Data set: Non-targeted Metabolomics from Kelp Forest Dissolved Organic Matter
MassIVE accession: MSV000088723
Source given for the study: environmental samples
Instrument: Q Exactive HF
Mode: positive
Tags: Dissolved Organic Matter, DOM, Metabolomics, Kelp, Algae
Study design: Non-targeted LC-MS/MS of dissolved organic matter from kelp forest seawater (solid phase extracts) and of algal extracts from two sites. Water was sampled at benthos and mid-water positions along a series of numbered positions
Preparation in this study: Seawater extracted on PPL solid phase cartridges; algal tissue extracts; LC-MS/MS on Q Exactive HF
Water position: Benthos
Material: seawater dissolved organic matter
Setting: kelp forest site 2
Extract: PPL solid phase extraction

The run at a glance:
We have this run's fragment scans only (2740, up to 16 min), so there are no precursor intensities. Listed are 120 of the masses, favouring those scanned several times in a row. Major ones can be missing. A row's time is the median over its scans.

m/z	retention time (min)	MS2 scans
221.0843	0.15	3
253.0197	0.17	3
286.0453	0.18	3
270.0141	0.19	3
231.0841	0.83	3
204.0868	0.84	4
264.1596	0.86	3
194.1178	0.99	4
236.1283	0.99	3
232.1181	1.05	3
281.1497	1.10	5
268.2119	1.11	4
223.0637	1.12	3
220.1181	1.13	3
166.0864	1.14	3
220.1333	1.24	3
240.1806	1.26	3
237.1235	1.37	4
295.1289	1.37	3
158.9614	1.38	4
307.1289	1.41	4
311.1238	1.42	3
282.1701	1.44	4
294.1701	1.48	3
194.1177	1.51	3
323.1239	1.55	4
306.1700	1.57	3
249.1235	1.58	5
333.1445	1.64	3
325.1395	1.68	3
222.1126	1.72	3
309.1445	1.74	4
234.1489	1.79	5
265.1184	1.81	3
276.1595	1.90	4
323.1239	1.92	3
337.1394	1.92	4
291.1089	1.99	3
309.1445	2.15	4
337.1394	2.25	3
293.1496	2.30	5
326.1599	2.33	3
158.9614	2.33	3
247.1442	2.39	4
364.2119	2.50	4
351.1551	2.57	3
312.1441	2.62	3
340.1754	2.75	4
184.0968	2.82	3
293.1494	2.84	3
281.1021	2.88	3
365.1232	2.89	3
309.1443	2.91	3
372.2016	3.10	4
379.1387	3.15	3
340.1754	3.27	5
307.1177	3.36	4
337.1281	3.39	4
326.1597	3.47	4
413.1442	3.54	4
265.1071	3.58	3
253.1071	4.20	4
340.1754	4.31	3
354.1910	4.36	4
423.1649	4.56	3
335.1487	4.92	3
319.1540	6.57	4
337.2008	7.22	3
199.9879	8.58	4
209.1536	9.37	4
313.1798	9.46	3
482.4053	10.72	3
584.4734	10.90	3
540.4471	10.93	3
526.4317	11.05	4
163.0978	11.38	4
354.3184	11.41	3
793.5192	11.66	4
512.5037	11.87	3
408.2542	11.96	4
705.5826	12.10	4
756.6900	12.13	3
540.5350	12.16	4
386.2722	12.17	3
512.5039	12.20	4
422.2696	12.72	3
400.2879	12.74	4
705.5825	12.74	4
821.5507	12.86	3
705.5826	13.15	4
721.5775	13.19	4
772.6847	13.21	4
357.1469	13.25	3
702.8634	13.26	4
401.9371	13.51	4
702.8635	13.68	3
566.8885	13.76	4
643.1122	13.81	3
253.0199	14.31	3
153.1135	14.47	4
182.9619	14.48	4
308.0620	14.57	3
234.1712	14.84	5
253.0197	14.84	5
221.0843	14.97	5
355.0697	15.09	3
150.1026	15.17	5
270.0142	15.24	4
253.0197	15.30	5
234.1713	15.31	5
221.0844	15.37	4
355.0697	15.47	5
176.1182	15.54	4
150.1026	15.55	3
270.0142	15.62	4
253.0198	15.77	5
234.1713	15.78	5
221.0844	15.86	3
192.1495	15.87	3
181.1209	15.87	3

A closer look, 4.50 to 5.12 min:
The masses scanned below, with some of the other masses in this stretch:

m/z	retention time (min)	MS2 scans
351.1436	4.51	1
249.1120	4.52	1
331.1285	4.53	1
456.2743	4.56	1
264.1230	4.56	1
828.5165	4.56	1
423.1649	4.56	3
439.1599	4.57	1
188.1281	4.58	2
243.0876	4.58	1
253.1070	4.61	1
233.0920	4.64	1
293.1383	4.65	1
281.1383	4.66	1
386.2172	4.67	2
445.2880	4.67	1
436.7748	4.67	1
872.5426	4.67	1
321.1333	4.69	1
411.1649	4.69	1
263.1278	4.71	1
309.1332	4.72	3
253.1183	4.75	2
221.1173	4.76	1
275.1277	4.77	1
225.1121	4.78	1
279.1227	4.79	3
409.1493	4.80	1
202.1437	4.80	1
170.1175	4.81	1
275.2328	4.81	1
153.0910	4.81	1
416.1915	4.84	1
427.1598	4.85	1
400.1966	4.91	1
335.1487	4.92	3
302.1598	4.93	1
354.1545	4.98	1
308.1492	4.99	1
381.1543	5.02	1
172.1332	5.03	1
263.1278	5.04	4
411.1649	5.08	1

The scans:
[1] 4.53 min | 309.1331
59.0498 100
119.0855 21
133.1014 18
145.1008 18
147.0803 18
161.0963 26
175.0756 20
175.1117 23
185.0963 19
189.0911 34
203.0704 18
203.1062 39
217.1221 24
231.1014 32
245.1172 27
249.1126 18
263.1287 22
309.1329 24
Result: Ion C16H21O6+, likely [M+H]+ of C16H20O6; structure open. (p = 0.92).
Peak assignments: m/z 59.0498 C3H7O+; m/z 119.0855 C9H11+; m/z 133.1014 C10H13+; m/z 145.1008 C11H13+; m/z 147.0803 C10H11O+; m/z 161.0963 C11H13O+; m/z 175.0756 C11H11O2+; m/z 175.1117 C12H15O+; m/z 185.0963 C13H13O+; m/z 189.0911 C12H13O2+; m/z 203.0704 C12H11O3+; m/z 203.1062 C13H15O2+; m/z 217.1221 C14H17O2+ (loss of C2H4O4); m/z 231.1014 C14H15O3+ (loss of C2H6O3); m/z 245.1172 C15H17O3+ (loss of CH2O2 + H2O); m/z 249.1126 C14H17O4+ (loss of C2H4O2); m/z 263.1287 C15H19O4+ (loss of CH2O2); m/z 309.1329 precursor

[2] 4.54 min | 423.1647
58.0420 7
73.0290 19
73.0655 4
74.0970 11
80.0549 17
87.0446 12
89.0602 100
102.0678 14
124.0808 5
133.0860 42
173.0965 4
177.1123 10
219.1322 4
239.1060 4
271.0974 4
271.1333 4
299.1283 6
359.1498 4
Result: Ion formula probably C21H27O9+. (p = 0.65).
Peak assignments: m/z 73.0290 C3H5O2+; m/z 73.0655 C4H9O+; m/z 87.0446 C4H7O2+; m/z 89.0602 C4H9O2+; m/z 133.0860 C6H13O3+; m/z 173.0965 C12H13O+; m/z 177.1123 C8H17O4+; m/z 271.0974 C16H15O4+; m/z 271.1333 C17H19O3+; m/z 299.1283 C18H19O4+; m/z 359.1498 C20H23O6+ (loss of CH2O2 + H2O)

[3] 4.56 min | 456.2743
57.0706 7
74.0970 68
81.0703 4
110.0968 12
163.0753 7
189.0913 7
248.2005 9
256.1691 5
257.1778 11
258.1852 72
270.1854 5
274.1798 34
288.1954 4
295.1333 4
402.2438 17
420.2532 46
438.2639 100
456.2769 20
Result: Ion formula C27H38NO5+; adduct and structure open. (p = 0.99).
Peak assignments: m/z 57.0706 C4H9+; m/z 74.0970 C4H12N+; m/z 110.0968 C7H12N+; m/z 163.0753 C10H11O2+; m/z 189.0913 C12H13O2+; m/z 257.1778 C17H23NO+•; m/z 258.1852 C17H24NO+; m/z 270.1854 C18H24NO+; m/z 295.1333 C19H19O3+; m/z 402.2438 C27H32NO2+ (loss of 3 H2O); m/z 420.2532 C27H34NO3+ (loss of 2 H2O); m/z 438.2639 C27H36NO4+ (loss of H2O); m/z 456.2769 precursor

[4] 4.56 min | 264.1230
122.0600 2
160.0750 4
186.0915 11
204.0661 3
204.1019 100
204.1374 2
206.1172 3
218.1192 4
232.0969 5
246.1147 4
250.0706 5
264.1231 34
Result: Ion formula C14H18NO4+; adduct and structure open. (p = 1.00).
Peak assignments: m/z 186.0915 C12H12NO+ (loss of C2H6O3); m/z 204.1019 C12H14NO2+ (loss of C2H4O2); m/z 232.0969 C13H14NO3+ (loss of CH4O); m/z 264.1231 precursor

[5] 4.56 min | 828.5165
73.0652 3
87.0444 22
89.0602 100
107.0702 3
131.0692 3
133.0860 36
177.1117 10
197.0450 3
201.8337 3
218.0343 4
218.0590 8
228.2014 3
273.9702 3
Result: [M+NH4]+ of C36H74O19; best candidate, uncertain: OCCOCCOCCOCCOCCOCCOCCOCCOCCOCCOCCOCCOCCOCCOCCOCCOCCOCCO. (p = 0.69). Likely class: Organooxygen compounds.
Ranked candidates for C36H74O19 [M+NH4]+: OCCOCCOCCOCCOCCOCCOCCOCCOCCOCCOCCOCCOCCOCCOCCOCCOCCOCCO: 0.69; other: 0.31
Peak assignments: m/z 87.0444 C4H7O2+; m/z 89.0602 C4H9O2+; m/z 133.0860 C6H13O3+; m/z 177.1117 C8H17O4+

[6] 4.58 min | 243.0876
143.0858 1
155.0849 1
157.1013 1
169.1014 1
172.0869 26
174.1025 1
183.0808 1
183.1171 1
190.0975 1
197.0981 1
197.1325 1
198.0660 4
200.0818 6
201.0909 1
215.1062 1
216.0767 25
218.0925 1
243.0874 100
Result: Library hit: lumichrome; C12H10N4O2; [M+H]+; Cc1cc2nc3nc(O)nc(O)c3nc2cc1C. Class: Pteridines and derivatives.
Peak assignments: m/z 172.0869 C10H10N3+ (loss of C2HNO2); m/z 198.0660 C11H8N3O+ (loss of CH3NO); m/z 200.0818 C11H10N3O+ (loss of HNCO); m/z 216.0767 C11H10N3O2+ (loss of HCN); m/z 243.0874 precursor

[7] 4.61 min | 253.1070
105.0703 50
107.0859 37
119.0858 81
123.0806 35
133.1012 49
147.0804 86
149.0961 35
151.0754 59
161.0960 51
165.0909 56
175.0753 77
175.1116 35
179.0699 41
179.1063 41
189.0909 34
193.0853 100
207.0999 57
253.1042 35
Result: Ion formula C13H17O5+; adduct and structure open. (p = 1.00).
Peak assignments: m/z 105.0703 C8H9+; m/z 107.0859 C8H11+; m/z 119.0858 C9H11+; m/z 123.0806 C8H11O+; m/z 133.1012 C10H13+; m/z 147.0804 C10H11O+; m/z 149.0961 C10H13O+; m/z 151.0754 C9H11O2+; m/z 161.0960 C11H13O+ (loss of C2H4O4); m/z 165.0909 C10H13O2+ (loss of C3H4O3); m/z 175.0753 C11H11O2+ (loss of C2H6O3); m/z 175.1116 C12H15O+ (loss of CH2O4); m/z 179.0699 C10H11O3+ (loss of C3H6O2); m/z 179.1063 C11H15O2+ (loss of C2H2O3); m/z 189.0909 C12H13O2+ (loss of CH2O2 + H2O)

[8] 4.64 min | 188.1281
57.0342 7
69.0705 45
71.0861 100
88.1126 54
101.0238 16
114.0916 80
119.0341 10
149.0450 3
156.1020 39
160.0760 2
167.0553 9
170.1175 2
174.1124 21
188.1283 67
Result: Ion C9H18NO3+, likely [M+H]+ of C9H17NO3; structure open. (p = 0.96).
Peak assignments: m/z 57.0342 C3H5O+; m/z 69.0705 C5H9+; m/z 71.0861 C5H11+; m/z 88.1126 C5H14N+; m/z 101.0238 C4H5O3+ (loss of C5H13N); m/z 114.0916 C6H12NO+ (loss of C3H6O2); m/z 156.1020 C8H14NO2+ (loss of CH4O); m/z 174.1124 C8H16NO3+ (loss of CH2); m/z 188.1283 precursor

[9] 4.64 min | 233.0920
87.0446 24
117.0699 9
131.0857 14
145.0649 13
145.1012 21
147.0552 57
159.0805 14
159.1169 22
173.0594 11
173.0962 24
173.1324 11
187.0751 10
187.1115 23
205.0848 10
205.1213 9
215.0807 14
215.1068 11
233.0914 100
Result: Ion C12H13N2O3+, likely [M+H]+ of C12H12N2O3; structure open. (p = 0.96).
Peak assignments: m/z 87.0446 C4H7O2+; m/z 117.0699 C9H9+; m/z 131.0857 C10H11+; m/z 145.0649 C10H9O+ (loss of C2H4N2O2); m/z 145.1012 C11H13+ (loss of CN2O3); m/z 147.0552 C8H7N2O+ (loss of C4H6O2); m/z 159.0805 C11H11O+ (loss of CH2N2O2); m/z 173.0594 C11H9O2+ (loss of CH4N2O); m/z 233.0914 precursor

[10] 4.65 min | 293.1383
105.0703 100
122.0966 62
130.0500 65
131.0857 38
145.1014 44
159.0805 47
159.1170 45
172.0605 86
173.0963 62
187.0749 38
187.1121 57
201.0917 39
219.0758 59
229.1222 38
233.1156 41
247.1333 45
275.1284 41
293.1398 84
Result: Ion formula C16H21O5+; adduct and structure open. (p = 1.00).
Peak assignments: m/z 105.0703 C8H9+; m/z 131.0857 C10H11+; m/z 145.1014 C11H13+; m/z 159.0805 C11H11O+; m/z 159.1170 C12H15+; m/z 173.0963 C12H13O+; m/z 187.0749 C12H11O2+; m/z 187.1121 C13H15O+; m/z 201.0917 C13H13O2+ (loss of C3H8O3); m/z 229.1222 C15H17O2+ (loss of CH2O2 + H2O); m/z 247.1333 C15H19O3+ (loss of CH2O2); m/z 275.1284 C16H19O4+ (loss of H2O); m/z 293.1398 precursor

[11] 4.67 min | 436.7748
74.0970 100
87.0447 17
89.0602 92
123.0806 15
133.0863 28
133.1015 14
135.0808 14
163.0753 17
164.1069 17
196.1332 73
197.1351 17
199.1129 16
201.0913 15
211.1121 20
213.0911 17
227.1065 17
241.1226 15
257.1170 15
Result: Low-mass fragments fit 164.1069 C10H14NO+, 135.0808 C9H11O+, 133.1015 C10H13+, 133.0863 C6H13O3+, 123.0806 C8H11O+, 89.0602 C4H9O2+, 87.0447 C4H7O2+, 74.0970 C4H12N+. Formula: undetermined. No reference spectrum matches.

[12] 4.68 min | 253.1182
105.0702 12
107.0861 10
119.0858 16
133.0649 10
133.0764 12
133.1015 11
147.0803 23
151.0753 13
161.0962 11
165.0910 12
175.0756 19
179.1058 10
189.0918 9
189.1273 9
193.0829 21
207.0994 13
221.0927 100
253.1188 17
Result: Ion C12H17N2O4+, likely [M+H]+ of C12H16N2O4; structure open. (p = 0.96).
Peak assignments: m/z 105.0702 C8H9+; m/z 107.0861 C8H11+; m/z 119.0858 C9H11+; m/z 133.0649 C9H9O+; m/z 133.0764 C8H9N2+; m/z 133.1015 C10H13+; m/z 147.0803 C10H11O+; m/z 151.0753 C9H11O2+; m/z 161.0962 C11H13O+ (loss of CH4N2O3); m/z 165.0910 C10H13O2+ (loss of C2H4N2O2); m/z 175.0756 C11H11O2+ (loss of CH6N2O2); m/z 221.0927 C11H13N2O3+ (loss of CH4O); m/z 253.1188 precursor

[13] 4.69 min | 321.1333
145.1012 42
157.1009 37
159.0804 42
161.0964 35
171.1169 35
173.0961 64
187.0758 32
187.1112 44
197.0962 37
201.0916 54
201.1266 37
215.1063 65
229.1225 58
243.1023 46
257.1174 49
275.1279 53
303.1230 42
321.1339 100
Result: Ion C17H21O6+, likely [M+H]+ of C17H20O6; structure open. (p = 0.90).
Peak assignments: m/z 145.1012 C11H13+; m/z 157.1009 C12H13+; m/z 159.0804 C11H11O+; m/z 161.0964 C11H13O+; m/z 171.1169 C13H15+; m/z 173.0961 C12H13O+; m/z 187.0758 C12H11O2+; m/z 197.0962 C14H13O+; m/z 201.0916 C13H13O2+; m/z 215.1063 C14H15O2+; m/z 229.1225 C15H17O2+ (loss of C2H4O4); m/z 243.1023 C15H15O3+ (loss of C2H6O3); m/z 257.1174 C16H17O3+ (loss of CH2O2 + H2O); m/z 275.1279 C16H19O4+ (loss of CH2O2); m/z 303.1230 C17H19O5+ (loss of H2O); m/z 321.1339 precursor

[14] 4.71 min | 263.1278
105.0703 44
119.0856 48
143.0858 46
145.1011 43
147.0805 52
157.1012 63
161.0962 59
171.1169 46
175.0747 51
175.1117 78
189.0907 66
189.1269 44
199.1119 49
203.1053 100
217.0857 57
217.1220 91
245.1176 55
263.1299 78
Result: Ion formula C15H19O4+; adduct and structure open. (p = 1.00).
Peak assignments: m/z 105.0703 C8H9+; m/z 119.0856 C9H11+; m/z 143.0858 C11H11+; m/z 145.1011 C11H13+; m/z 147.0805 C10H11O+; m/z 157.1012 C12H13+; m/z 161.0962 C11H13O+; m/z 171.1169 C13H15+ (loss of C2H4O4); m/z 175.1117 C12H15O+ (loss of C3H4O3); m/z 189.0907 C12H13O2+ (loss of C3H6O2); m/z 199.1119 C14H15O+ (loss of CH2O2 + H2O); m/z 217.0857 C13H13O3+ (loss of C2H6O); m/z 217.1220 C14H17O2+ (loss of CH2O2); m/z 245.1176 C15H17O3+ (loss of H2O); m/z 263.1299 precursor

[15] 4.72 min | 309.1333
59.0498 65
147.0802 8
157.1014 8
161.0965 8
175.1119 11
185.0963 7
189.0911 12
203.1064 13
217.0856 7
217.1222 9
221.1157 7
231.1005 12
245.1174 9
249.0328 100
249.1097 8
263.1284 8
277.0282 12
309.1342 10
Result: Ion C16H21O6+, likely [M+H]+ of C16H20O6; structure open.

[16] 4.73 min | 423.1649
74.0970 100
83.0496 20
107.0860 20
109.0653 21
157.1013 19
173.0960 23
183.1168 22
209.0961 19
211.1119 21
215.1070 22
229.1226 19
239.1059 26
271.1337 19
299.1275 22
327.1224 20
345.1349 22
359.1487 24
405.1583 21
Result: Ion formula probably C21H27O9+. (p = 0.79).
Ranked candidates for C21H26O9 [M+H]+: CC(=O)OCC12C(C=C(C)C(=O)C1OC(C)=O)OC1C(OC(C)=O)CC2(C)C12CO2: 0.29; CC(=O)OCC12C(=O)C(OC(C)=O)=C(C)CC1OC1C(OC(C)=O)CC2(C)C12CO2: 0.06; CC(=O)OC1C(=O)OC2CC(C)(C3OC(=O)C=C3C)C3C4(O)OCC23C1C(C)C4O: 0.04; other: 0.61
Peak assignments: m/z 83.0496 C5H7O+; m/z 107.0860 C8H11+; m/z 109.0653 C7H9O+; m/z 157.1013 C12H13+; m/z 173.0960 C12H13O+; m/z 183.1168 C14H15+; m/z 209.0961 C15H13O+; m/z 211.1119 C15H15O+; m/z 215.1070 C14H15O2+; m/z 229.1226 C15H17O2+; m/z 271.1337 C17H19O3+; m/z 345.1349 C19H21O6+ (loss of C2H6O3)

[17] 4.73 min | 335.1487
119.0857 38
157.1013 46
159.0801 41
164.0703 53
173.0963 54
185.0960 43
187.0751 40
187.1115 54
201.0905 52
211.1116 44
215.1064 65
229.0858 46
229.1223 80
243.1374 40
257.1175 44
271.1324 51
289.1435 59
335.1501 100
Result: Ion formula C18H23O6+; adduct and structure open. (p = 1.00).
Peak assignments: m/z 119.0857 C9H11+; m/z 157.1013 C12H13+; m/z 159.0801 C11H11O+; m/z 173.0963 C12H13O+; m/z 185.0960 C13H13O+; m/z 187.0751 C12H11O2+; m/z 187.1115 C13H15O+; m/z 201.0905 C13H13O2+; m/z 211.1116 C15H15O+; m/z 215.1064 C14H15O2+; m/z 229.0858 C14H13O3+; m/z 229.1223 C15H17O2+; m/z 257.1175 C16H17O3+ (loss of C2H6O3); m/z 289.1435 C17H21O4+ (loss of CH2O2); m/z 335.1501 precursor

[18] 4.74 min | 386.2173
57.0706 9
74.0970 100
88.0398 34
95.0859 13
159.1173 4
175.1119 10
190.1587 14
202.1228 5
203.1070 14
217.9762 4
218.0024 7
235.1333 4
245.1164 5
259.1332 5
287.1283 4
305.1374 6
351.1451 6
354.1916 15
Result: Ion C19H32NO7+, likely [M+H]+ of C19H31NO7; structure open. (p = 0.76).
Peak assignments: m/z 57.0706 C4H9+; m/z 74.0970 C4H12N+; m/z 88.0398 C3H6NO2+; m/z 95.0859 C7H11+; m/z 175.1119 C12H15O+; m/z 190.1587 C13H20N+; m/z 202.1228 C13H16NO+; m/z 203.1070 C13H15O2+; m/z 235.1333 C14H19O3+; m/z 259.1332 C16H19O3+; m/z 354.1916 C18H28NO6+ (loss of CH4O)

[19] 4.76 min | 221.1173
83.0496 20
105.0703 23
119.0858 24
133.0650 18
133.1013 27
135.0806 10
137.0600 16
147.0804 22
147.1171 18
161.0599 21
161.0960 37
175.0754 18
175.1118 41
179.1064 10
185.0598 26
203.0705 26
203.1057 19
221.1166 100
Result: Ion C13H17O3+, likely [M+H]+ of C13H16O3; structure open. (p = 0.75).
Peak assignments: m/z 83.0496 C5H7O+; m/z 105.0703 C8H9+; m/z 119.0858 C9H11+; m/z 133.0650 C9H9O+ (loss of C4H8O2); m/z 133.1013 C10H13+ (loss of C3H4O3); m/z 135.0806 C9H11O+ (loss of C4H6O2); m/z 137.0600 C8H9O2+ (loss of C5H8O); m/z 147.0804 C10H11O+ (loss of C3H6O2); m/z 147.1171 C11H15+ (loss of C2H2O3); m/z 161.0599 C10H9O2+ (loss of C3H8O); m/z 161.0960 C11H13O+ (loss of C2H4O2); m/z 175.0754 C11H11O2+ (loss of C2H6O); m/z 175.1118 C12H15O+ (loss of CH2O2); m/z 179.1064 C11H15O2+ (loss of C2H2O); m/z 221.1166 precursor

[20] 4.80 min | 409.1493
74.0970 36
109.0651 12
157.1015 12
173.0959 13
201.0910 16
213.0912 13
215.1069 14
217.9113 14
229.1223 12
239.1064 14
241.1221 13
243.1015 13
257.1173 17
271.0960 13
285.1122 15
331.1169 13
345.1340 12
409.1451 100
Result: Precursor loses CH2O2 + H2O to 345.1340. Low-mass fragments fit 157.1015 C12H13+, 109.0651 C7H9O+, 74.0970 C4H12N+. Formula: undetermined. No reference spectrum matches.

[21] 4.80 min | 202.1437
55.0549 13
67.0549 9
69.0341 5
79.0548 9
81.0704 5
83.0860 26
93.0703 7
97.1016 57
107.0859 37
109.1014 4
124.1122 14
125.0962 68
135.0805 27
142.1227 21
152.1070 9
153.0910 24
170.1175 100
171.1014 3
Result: Ion formula C10H20NO3+; adduct and structure open. (p = 1.00). Likely class: Fatty Acyls.
Peak assignments: m/z 55.0549 C4H7+; m/z 67.0549 C5H7+; m/z 69.0341 C4H5O+; m/z 79.0548 C6H7+; m/z 81.0704 C6H9+; m/z 83.0860 C6H11+; m/z 93.0703 C7H9+; m/z 97.1016 C7H13+; m/z 107.0859 C8H11+; m/z 124.1122 C8H14N+ (loss of C2H6O3); m/z 125.0962 C8H13O+ (loss of C2H7NO2); m/z 135.0805 C9H11O+; m/z 142.1227 C8H16NO+ (loss of C2H4O2); m/z 152.1070 C9H14NO+; m/z 153.0910 C9H13O2+; m/z 170.1175 C9H16NO2+ (loss of CH4O)

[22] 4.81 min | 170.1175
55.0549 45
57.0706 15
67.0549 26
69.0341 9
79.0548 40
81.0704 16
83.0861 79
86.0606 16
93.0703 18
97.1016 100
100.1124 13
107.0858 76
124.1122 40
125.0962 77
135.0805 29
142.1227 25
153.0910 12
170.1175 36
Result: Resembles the [M+H-H2O]+ spectrum of Azelaic acid (O=C(O)CCCCCCCC(=O)O, m/z 171.1016); the precursor differs by +HN -O. Ion formula C9H16NO2+. The scaffold is a hypothesis.
Peak assignments: m/z 55.0549 C4H7+; m/z 67.0549 C5H7+; m/z 69.0341 C4H5O+; m/z 79.0548 C6H7+ (loss of C3H9NO2); m/z 81.0704 C6H9+ (loss of C3H7NO2); m/z 83.0861 C6H11+ (loss of C3H5NO2); m/z 86.0606 C4H8NO+ (loss of C5H8O); m/z 93.0703 C7H9+ (loss of C2H7NO2); m/z 97.1016 C7H13+ (loss of C2H3NO2); m/z 100.1124 C6H14N+ (loss of C3H2O2); m/z 107.0858 C8H11+ (loss of CH5NO2); m/z 124.1122 C8H14N+ (loss of CH2O2); m/z 125.0962 C8H13O+ (loss of CH3NO); m/z 135.0805 C9H11O+ (loss of H2O + NH3); m/z 170.1175 precursor

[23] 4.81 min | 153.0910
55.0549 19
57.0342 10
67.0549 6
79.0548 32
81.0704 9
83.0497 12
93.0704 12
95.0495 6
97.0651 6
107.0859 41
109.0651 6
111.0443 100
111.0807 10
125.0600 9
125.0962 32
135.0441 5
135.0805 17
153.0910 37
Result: Ion formula C9H13O2+; adduct and structure open. May be an in-source fragment. (p = 1.00).
Peak assignments: m/z 55.0549 C4H7+ (loss of C5H6O2); m/z 57.0342 C3H5O+ (loss of C6H8O); m/z 67.0549 C5H7+ (loss of C4H6O2); m/z 79.0548 C6H7+ (loss of C3H6O2); m/z 81.0704 C6H9+ (loss of C3H4O2); m/z 83.0497 C5H7O+ (loss of C4H6O); m/z 93.0704 C7H9+ (loss of C2H4O2); m/z 95.0495 C6H7O+ (loss of C3H6O); m/z 97.0651 C6H9O+ (loss of C3H4O); m/z 107.0859 C8H11+ (loss of CH2O2); m/z 109.0651 C7H9O+ (loss of C2H4O); m/z 111.0443 C6H7O2+ (loss of C3H6); m/z 111.0807 C7H11O+ (loss of C2H2O); m/z 125.0600 C7H9O2+ (loss of C2H4); m/z 125.0962 C8H13O+ (loss of CO); m/z 135.0805 C9H11O+ (loss of H2O); m/z 153.0910 precursor

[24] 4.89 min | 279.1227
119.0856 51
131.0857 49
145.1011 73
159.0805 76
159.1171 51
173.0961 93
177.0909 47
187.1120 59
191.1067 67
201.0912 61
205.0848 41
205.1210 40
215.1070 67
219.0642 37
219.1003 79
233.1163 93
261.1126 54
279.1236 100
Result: Ion formula C15H19O5+; adduct and structure open. (p = 1.00).
Peak assignments: m/z 119.0856 C9H11+; m/z 131.0857 C10H11+; m/z 145.1011 C11H13+; m/z 159.0805 C11H11O+; m/z 159.1171 C12H15+; m/z 173.0961 C12H13O+; m/z 177.0909 C11H13O2+; m/z 187.1120 C13H15O+ (loss of C2H4O4); m/z 191.1067 C12H15O2+ (loss of C3H4O3); m/z 201.0912 C13H13O2+ (loss of C2H6O3); m/z 215.1070 C14H15O2+ (loss of CH2O2 + H2O); m/z 261.1126 C15H17O4+ (loss of H2O); m/z 279.1236 precursor

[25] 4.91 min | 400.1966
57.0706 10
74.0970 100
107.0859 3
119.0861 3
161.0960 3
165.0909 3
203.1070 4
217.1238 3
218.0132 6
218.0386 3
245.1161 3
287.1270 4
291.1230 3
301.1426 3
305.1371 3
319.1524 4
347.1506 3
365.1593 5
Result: Ion formula C19H30NO8+; adduct and structure open. (p = 0.99).
Peak assignments: m/z 57.0706 C4H9+; m/z 365.1593 C19H25O7+ (loss of H2O + NH3)

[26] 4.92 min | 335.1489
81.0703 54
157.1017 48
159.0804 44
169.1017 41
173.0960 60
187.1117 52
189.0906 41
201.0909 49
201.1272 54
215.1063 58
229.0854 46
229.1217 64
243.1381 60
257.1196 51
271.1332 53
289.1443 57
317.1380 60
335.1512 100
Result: Ion C18H23O6+, likely [M+H]+ of C18H22O6; structure open. (p = 0.75).
Peak assignments: m/z 81.0703 C6H9+; m/z 157.1017 C12H13+; m/z 159.0804 C11H11O+; m/z 169.1017 C13H13+; m/z 173.0960 C12H13O+; m/z 187.1117 C13H15O+; m/z 189.0906 C12H13O2+; m/z 201.0909 C13H13O2+; m/z 201.1272 C14H17O+; m/z 215.1063 C14H15O2+; m/z 243.1381 C16H19O2+ (loss of C2H4O4); m/z 271.1332 C17H19O3+ (loss of CH2O2 + H2O); m/z 289.1443 C17H21O4+ (loss of CH2O2); m/z 335.1512 precursor

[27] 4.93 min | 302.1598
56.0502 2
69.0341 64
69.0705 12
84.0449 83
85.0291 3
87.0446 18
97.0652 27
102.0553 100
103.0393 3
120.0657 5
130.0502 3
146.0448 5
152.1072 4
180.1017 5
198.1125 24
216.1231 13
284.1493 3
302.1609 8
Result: Ion formula C14H24NO6+; adduct and structure open. (p = 1.00).
Peak assignments: m/z 69.0341 C4H5O+; m/z 69.0705 C5H9+; m/z 84.0449 C4H6NO+; m/z 87.0446 C4H7O2+; m/z 97.0652 C6H9O+; m/z 102.0553 C4H8NO2+; m/z 120.0657 C4H10NO3+; m/z 146.0448 C5H8NO4+; m/z 152.1072 C9H14NO+; m/z 180.1017 C10H14NO2+; m/z 198.1125 C10H16NO3+; m/z 216.1231 C10H18NO4+ (loss of C4H6O2); m/z 302.1609 precursor

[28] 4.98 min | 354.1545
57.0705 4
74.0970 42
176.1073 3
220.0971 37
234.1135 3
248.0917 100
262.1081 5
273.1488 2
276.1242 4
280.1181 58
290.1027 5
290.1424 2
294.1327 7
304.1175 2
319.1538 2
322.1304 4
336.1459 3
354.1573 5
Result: Ion C17H24NO7+, likely [M+H]+ of C17H23NO7; structure open. (p = 0.86).
Peak assignments: m/z 74.0970 C4H12N+; m/z 220.0971 C12H14NO3+; m/z 248.0917 C13H14NO4+; m/z 262.1081 C14H16NO4+ (loss of C3H8O3); m/z 276.1242 C15H18NO4+ (loss of C2H6O3); m/z 280.1181 C14H18NO5+ (loss of C3H6O2); m/z 290.1027 C15H16NO5+; m/z 354.1573 precursor

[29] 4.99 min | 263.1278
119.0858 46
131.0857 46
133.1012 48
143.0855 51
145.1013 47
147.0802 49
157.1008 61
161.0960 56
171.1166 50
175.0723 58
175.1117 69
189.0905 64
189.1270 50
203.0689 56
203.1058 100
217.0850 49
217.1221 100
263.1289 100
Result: Ion formula C15H19O4+; adduct and structure open. (p = 1.00).
Peak assignments: m/z 119.0858 C9H11+; m/z 131.0857 C10H11+; m/z 133.1012 C10H13+; m/z 143.0855 C11H11+; m/z 145.1013 C11H13+; m/z 147.0802 C10H11O+; m/z 157.1008 C12H13+; m/z 161.0960 C11H13O+; m/z 171.1166 C13H15+ (loss of C2H4O4); m/z 175.1117 C12H15O+ (loss of C3H4O3); m/z 189.0905 C12H13O2+ (loss of C3H6O2); m/z 189.1270 C13H17O+ (loss of C2H2O3); m/z 217.1221 C14H17O2+ (loss of CH2O2); m/z 263.1289 precursor

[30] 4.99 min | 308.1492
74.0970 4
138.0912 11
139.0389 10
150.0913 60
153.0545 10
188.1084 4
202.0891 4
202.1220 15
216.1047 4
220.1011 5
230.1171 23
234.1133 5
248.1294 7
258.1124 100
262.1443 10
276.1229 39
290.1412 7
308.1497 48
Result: Ion C16H22NO5+, likely [M+H]+ of C16H21NO5; structure open. (p = 0.91).
Peak assignments: m/z 74.0970 C4H12N+; m/z 138.0912 C8H12NO+; m/z 139.0389 C7H7O3+; m/z 150.0913 C9H12NO+; m/z 153.0545 C8H9O3+; m/z 188.1084 C12H14NO+; m/z 234.1133 C13H16NO3+ (loss of C3H6O2); m/z 248.1294 C14H18NO3+ (loss of C2H4O2); m/z 258.1124 C15H16NO3+; m/z 262.1443 C15H20NO3+ (loss of CH2O2); m/z 276.1229 C15H18NO4+ (loss of CH4O); m/z 308.1497 precursor

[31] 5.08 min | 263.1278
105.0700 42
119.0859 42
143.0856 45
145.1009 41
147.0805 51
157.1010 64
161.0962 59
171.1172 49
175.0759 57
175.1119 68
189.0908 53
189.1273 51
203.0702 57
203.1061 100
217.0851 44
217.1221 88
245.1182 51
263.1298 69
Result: Ion formula C15H19O4+; adduct and structure open. (p = 1.00).
Peak assignments: m/z 105.0700 C8H9+; m/z 119.0859 C9H11+; m/z 143.0856 C11H11+; m/z 145.1009 C11H13+; m/z 147.0805 C10H11O+; m/z 157.1010 C12H13+; m/z 161.0962 C11H13O+; m/z 171.1172 C13H15+ (loss of C2H4O4); m/z 175.0759 C11H11O2+ (loss of C4H8O2); m/z 175.1119 C12H15O+ (loss of C3H4O3); m/z 189.0908 C12H13O2+ (loss of C3H6O2); m/z 189.1273 C13H17O+ (loss of C2H2O3); m/z 203.0702 C12H11O3+ (loss of C3H8O); m/z 217.1221 C14H17O2+ (loss of CH2O2); m/z 245.1182 C15H17O3+ (loss of H2O); m/z 263.1298 precursor

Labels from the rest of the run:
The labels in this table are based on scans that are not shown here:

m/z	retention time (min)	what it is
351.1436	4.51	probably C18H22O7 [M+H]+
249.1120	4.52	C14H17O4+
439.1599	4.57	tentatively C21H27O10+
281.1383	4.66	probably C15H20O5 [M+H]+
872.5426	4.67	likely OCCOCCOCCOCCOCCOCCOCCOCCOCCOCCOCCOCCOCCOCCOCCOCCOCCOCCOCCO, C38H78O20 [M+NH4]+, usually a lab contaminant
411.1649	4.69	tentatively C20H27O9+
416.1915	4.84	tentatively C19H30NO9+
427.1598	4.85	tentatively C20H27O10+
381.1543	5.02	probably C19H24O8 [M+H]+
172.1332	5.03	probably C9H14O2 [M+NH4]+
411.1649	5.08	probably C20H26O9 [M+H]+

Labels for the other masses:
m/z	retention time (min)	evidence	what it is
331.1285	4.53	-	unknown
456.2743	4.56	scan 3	C27H38NO5+
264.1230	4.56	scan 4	C14H18NO4+
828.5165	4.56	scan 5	tentatively OCCOCCOCCOCCOCCOCCOCCOCCOCCOCCOCCOCCOCCOCCOCCOCCOCCOCCO, C36H74O19 [M+NH4]+, usually a lab contaminant
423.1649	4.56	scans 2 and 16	tentatively C21H27O9+
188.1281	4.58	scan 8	probably C9H17NO3 [M+H]+
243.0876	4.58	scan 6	putatively lumichrome, C12H10N4O2 [M+H]+
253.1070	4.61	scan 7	C13H17O5+
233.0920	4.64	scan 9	probably C12H12N2O3 [M+H]+
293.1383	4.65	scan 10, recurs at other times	C16H21O5+ (perhaps background, or a peak's tail)
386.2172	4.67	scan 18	probably C19H31NO7 [M+H]+
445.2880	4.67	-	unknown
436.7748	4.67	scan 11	unknown
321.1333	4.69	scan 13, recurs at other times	probably C17H20O6 [M+H]+ (perhaps background, or a peak's tail)
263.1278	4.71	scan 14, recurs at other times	C15H19O4+ (perhaps background, or a peak's tail)
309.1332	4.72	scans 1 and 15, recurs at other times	probably C16H20O6 [M+H]+ (perhaps background, or a peak's tail)
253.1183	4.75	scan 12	probably C12H16N2O4 [M+H]+
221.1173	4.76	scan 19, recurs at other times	probably C13H16O3 [M+H]+ (perhaps background, or a peak's tail)
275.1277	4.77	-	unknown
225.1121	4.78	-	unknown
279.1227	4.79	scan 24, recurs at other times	C15H19O5+ (perhaps background, or a peak's tail)
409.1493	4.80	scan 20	unknown
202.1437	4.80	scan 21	C10H20NO3+
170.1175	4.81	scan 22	C9H16NO2+
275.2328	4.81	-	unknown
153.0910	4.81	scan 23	C9H13O2+
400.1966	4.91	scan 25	C19H30NO8+
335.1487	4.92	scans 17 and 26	probably C18H22O6 [M+H]+
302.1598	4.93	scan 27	C14H24NO6+
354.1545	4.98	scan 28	probably C17H23NO7 [M+H]+
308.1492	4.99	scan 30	probably C16H21NO5 [M+H]+
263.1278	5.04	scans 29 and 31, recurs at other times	C15H19O4+ (perhaps background, or a peak's tail)